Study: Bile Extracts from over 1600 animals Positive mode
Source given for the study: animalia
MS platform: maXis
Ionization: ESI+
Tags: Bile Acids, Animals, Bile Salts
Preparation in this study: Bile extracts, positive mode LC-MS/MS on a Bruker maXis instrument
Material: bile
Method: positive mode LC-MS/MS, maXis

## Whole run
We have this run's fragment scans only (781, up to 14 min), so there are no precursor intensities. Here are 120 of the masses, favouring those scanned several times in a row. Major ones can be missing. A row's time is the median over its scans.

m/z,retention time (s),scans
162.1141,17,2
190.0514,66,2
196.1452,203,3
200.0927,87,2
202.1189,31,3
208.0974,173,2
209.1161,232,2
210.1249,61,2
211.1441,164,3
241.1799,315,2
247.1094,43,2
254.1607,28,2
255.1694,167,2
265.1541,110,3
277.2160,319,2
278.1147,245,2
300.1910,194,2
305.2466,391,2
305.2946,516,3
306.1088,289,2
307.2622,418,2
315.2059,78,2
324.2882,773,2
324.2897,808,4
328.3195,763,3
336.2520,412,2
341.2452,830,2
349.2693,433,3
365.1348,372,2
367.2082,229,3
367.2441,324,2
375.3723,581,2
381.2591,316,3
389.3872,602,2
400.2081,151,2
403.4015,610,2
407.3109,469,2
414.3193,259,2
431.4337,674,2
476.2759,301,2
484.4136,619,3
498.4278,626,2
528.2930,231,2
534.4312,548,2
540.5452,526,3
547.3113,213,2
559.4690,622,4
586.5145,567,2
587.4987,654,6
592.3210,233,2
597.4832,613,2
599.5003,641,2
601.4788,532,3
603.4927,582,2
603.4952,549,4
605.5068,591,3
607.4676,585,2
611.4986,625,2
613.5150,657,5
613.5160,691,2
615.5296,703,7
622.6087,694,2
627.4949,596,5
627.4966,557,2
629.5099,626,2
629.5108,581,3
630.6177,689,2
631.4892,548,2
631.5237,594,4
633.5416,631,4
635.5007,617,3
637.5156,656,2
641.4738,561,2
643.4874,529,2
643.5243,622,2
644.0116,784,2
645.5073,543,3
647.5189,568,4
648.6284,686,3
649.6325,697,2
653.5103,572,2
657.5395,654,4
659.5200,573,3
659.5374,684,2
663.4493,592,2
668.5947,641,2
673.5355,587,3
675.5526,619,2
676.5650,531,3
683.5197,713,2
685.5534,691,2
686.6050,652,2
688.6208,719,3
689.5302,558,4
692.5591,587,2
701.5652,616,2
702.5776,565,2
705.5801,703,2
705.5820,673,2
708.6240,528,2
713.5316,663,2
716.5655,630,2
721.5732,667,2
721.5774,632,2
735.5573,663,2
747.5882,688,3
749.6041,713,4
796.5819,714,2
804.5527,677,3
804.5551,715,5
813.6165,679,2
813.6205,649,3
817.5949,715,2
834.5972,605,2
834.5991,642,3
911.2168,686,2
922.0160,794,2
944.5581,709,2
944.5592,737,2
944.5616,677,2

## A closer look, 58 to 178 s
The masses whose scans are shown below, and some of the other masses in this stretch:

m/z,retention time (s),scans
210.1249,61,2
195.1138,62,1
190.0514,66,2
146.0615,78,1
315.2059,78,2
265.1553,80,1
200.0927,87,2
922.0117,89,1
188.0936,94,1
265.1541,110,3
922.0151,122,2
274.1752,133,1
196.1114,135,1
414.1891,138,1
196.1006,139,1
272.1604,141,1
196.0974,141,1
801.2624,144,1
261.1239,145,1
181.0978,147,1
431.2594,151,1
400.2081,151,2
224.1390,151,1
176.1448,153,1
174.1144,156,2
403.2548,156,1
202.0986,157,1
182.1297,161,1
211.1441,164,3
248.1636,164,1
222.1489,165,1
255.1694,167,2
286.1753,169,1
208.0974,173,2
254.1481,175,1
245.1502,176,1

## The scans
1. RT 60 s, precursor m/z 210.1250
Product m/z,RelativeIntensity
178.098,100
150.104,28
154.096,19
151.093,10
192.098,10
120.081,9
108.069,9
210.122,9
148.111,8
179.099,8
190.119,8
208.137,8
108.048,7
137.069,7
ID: Neutral losses: CH4O to 178.098, C2H4O2 to 150.104. Likely formula C10H15N3O2 ([M+H]+, ion C10H16N3O2+). A better scan would help confirm this. Confidence 0.80.

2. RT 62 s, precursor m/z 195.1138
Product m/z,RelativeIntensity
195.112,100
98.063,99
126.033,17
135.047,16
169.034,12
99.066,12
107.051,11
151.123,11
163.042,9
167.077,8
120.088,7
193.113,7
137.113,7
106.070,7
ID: Neutral losses: CO2 to 151.123. Best ion formula, uncertain: C10H15N2O2+. A better scan would help confirm this. Much of the strong signal is not assigned to this ion.

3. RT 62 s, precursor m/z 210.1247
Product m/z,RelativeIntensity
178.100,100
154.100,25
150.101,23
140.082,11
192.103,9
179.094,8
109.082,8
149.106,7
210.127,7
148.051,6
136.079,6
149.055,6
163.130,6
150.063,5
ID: Neutral losses: CH4O to 178.100. Best ion formula, uncertain: C10H16N3O2+. A better scan would help confirm this. Much of the strong signal is not assigned to this ion.

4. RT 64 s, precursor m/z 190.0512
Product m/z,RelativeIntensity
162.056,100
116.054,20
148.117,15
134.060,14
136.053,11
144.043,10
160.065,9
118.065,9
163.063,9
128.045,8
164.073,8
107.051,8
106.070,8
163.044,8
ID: Neutral losses: CO to 162.056. The ion is C7H12NO3S+. A better scan would help confirm this.

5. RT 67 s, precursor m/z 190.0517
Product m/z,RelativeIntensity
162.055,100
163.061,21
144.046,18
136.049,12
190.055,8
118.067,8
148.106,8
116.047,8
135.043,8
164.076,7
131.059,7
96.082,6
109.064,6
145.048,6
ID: Neutral losses: CH2O2 to 144.046. The ion is C7H12NO3S+. A better scan would help confirm this.

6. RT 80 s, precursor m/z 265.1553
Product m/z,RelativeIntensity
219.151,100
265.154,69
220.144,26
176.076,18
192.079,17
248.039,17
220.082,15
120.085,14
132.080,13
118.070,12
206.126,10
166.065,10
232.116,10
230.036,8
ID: Neutral losses: CH2O2 to 219.151. Best ion formula, uncertain: C14H21N2O3+. A better scan would help confirm this.

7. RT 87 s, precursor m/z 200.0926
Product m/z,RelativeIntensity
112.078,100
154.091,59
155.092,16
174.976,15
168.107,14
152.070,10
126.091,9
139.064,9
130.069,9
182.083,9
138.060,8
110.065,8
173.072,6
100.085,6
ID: Best ion formula, uncertain: C9H14NO4+. A better scan would help confirm this. Much of the strong signal is not assigned to this ion.

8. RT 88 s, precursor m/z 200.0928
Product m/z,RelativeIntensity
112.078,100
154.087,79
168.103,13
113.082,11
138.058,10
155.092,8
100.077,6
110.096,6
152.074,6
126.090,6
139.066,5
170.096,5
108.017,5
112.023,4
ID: Neutral losses: CH2O2 to 154.087. Best ion formula, uncertain: C9H14NO4+. A better scan would help confirm this. Much of the strong signal is not assigned to this ion.

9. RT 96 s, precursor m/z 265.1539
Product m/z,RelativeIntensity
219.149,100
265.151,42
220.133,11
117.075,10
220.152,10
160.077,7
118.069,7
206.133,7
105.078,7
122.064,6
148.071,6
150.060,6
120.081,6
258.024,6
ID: Neutral losses: CH3NO to 220.133, CH2O2 to 219.149. Likely formula C14H20N2O3 ([M+H]+, ion C14H21N2O3+). Confidence 0.78. Likely class: Carboxylic acids and derivatives.

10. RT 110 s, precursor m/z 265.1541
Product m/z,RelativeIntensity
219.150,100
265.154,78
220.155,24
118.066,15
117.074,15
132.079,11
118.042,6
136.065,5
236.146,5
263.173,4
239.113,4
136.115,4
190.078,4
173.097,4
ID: Neutral losses: CH2O2 to 219.150. Likely formula C14H20N2O3 ([M+H]+, ion C14H21N2O3+). Confidence 0.83.

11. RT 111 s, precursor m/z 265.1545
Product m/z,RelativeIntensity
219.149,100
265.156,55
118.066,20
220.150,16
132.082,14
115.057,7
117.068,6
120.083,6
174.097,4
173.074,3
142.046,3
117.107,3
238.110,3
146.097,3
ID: Neutral losses: CH2O2 to 219.149. Likely formula C14H20N2O3 ([M+H]+, ion C14H21N2O3+). Confidence 0.84.

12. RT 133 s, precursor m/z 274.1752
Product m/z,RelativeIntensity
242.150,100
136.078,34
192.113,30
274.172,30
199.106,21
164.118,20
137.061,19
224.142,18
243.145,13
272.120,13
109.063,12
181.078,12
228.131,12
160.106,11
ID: Neutral losses: CH4O to 242.150.

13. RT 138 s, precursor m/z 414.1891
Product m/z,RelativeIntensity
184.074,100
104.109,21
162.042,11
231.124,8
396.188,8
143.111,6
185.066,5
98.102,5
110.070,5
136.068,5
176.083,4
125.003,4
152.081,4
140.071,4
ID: Tentatively the lipid LPC 8:1;O2 (C16H32NO9P, [M+H]+). A better scan would help confirm this. Confidence 0.76.

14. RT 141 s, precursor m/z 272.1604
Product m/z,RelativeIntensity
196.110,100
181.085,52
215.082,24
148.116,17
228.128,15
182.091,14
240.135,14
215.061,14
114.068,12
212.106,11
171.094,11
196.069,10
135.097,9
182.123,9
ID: Neutral losses: CH4O to 240.135.

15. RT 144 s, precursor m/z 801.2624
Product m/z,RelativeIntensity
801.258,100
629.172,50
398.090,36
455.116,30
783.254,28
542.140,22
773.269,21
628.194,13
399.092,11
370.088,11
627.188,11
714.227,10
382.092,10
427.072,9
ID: Neutral losses: H2O to 783.254, CO to 773.269.

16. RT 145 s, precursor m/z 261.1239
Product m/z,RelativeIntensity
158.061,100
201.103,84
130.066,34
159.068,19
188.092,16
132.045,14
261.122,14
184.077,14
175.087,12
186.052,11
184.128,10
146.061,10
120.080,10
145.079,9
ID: Neutral losses: C2H4O2 to 201.103. Likely formula C14H16N2O3 ([M+H]+, ion C14H17N2O3+). Confidence 0.76.
Chance of each structure for C14H16N2O3 [M+H]+: 2-(3-formylindol-1-yl)-N-(2-methoxyethyl)acetamide, COCCNC(=O)Cn1cc(C=O)c2ccccc21, p=22%; other, p=78%

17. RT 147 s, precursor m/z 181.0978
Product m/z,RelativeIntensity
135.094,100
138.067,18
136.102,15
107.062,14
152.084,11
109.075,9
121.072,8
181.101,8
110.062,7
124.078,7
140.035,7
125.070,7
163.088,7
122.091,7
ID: Neutral losses: CH2O2 to 135.094. Best ion formula, uncertain: C9H13N2O2+. This spectrum alone may not be enough to confirm it.

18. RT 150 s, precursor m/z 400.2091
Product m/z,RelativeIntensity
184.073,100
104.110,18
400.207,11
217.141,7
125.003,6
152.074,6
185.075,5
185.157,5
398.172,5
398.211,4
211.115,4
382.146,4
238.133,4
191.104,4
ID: Tentatively the lipid LPC 8:0;O (C16H34NO8P, [M+H]+). A better scan would help confirm this. Confidence 0.79.

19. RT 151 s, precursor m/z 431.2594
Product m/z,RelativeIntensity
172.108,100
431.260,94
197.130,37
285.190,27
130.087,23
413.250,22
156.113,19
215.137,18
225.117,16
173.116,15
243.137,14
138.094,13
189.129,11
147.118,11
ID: Neutral losses: H2O to 413.250.

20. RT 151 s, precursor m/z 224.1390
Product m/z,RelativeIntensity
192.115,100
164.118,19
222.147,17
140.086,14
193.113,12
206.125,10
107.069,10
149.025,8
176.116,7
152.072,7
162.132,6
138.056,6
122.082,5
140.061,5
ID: Neutral losses: C2H4O2 to 164.118. Best ion formula, uncertain: C11H18N3O2+. This spectrum alone may not be enough to confirm it.

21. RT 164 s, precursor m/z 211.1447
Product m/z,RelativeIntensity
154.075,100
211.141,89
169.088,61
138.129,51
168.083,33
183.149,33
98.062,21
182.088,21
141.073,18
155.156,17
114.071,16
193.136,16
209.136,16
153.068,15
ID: Neutral losses: CO to 183.149. Best ion formula, uncertain: C11H19N2O2+.

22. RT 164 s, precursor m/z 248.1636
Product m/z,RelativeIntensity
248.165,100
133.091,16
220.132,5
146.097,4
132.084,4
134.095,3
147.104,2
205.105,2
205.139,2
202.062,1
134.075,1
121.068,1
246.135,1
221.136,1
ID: Neutral losses: C2H4 to 220.132. Likely formula C15H21NO2 ([M+H]+, ion C15H22NO2+).

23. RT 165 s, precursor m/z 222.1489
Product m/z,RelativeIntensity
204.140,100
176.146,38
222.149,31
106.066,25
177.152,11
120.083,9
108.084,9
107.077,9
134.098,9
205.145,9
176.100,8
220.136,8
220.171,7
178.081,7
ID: Neutral losses: H2O to 204.140. Best ion formula, uncertain: C13H20NO2+.

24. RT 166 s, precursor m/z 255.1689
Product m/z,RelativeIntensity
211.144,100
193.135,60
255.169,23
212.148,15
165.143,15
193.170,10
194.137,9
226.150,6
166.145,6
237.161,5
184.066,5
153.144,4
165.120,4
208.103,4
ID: Tentative formulas, best first: C13H23N2O3+ 0.84. Top candidate: [M+H]+ of C13H22N2O3.

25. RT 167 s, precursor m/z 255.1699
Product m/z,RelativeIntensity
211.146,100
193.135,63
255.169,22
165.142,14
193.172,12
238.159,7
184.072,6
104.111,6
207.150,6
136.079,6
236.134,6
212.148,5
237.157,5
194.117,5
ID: Tentative formulas, best first: C13H23N2O3+ 0.81. Top candidate: [M+H]+ of C13H22N2O3.

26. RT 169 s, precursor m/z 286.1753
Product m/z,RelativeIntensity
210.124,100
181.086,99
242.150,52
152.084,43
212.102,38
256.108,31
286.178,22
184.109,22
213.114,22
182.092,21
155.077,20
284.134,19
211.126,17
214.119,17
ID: Tentative formulas, best first: C13H24N3O4+ 0.26.

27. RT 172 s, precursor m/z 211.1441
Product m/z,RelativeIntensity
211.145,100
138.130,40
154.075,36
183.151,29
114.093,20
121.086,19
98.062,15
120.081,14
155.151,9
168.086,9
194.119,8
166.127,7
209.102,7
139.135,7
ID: Neutral losses: NH3 to 194.119, C3H9NO2 to 120.081. The ion is C11H19N2O2+.

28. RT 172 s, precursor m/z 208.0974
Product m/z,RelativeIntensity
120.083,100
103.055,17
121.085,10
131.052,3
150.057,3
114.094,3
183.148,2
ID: The ion is C11H14NO3+. A better scan would help confirm this. Much of the strong signal is not assigned to this ion.

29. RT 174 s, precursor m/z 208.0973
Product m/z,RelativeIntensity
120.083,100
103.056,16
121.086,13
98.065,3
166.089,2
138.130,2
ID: The ion is C11H14NO3+. A better scan would help confirm this. Much of the strong signal is not assigned to this ion.

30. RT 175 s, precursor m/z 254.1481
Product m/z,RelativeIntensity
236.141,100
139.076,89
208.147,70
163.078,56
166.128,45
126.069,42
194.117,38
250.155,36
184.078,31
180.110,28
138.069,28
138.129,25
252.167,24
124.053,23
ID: Best ion formula, uncertain: C12H20N3O3+. This ion alone may not settle the call. Much of the strong signal is not assigned to this ion.

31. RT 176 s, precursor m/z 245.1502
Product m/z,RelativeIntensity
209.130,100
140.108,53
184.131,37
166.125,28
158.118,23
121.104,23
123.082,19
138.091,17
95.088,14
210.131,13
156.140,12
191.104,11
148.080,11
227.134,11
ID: Neutral losses: 2 H2O to 209.130. Best ion formula, uncertain: C11H21N2O4+. A better scan would help confirm this. Confidence 0.82.

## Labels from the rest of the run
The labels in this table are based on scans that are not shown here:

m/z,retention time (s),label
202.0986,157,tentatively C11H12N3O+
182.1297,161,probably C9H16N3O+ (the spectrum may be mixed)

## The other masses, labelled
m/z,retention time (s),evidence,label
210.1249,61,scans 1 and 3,probably C10H15N3O2 [M+H]+
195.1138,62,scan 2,tentatively C10H15N2O2+ (the spectrum may be mixed)
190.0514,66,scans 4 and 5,probably C7H12NO3S+
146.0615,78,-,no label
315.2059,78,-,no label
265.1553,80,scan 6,tentatively C14H21N2O3+
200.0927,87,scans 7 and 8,tentatively C9H14NO4+ (the spectrum may be mixed)
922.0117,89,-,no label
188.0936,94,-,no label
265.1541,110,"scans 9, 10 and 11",probably C14H20N2O3 [M+H]+
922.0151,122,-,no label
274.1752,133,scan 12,no label
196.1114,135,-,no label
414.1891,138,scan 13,"tentatively LPC 8:1;O2, C16H32NO9P [M+H]+"
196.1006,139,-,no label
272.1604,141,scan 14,no label
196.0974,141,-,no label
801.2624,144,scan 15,no label
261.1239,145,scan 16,probably C14H16N2O3 [M+H]+
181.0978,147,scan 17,tentatively C9H13N2O2+
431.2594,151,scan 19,no label
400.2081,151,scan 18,"tentatively LPC 8:0;O, C16H34NO8P [M+H]+"
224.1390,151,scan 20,tentatively C11H18N3O2+
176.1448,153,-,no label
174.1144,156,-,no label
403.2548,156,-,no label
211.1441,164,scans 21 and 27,tentatively C11H19N2O2+
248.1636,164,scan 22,probably C15H21NO2 [M+H]+
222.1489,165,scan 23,tentatively C13H20NO2+
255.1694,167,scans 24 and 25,no label
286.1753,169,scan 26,no label
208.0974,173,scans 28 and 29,probably C11H14NO3+ (the spectrum may be mixed)
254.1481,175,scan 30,tentatively C12H20N3O3+ (the spectrum may be mixed)
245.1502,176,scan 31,tentatively C11H21N2O4+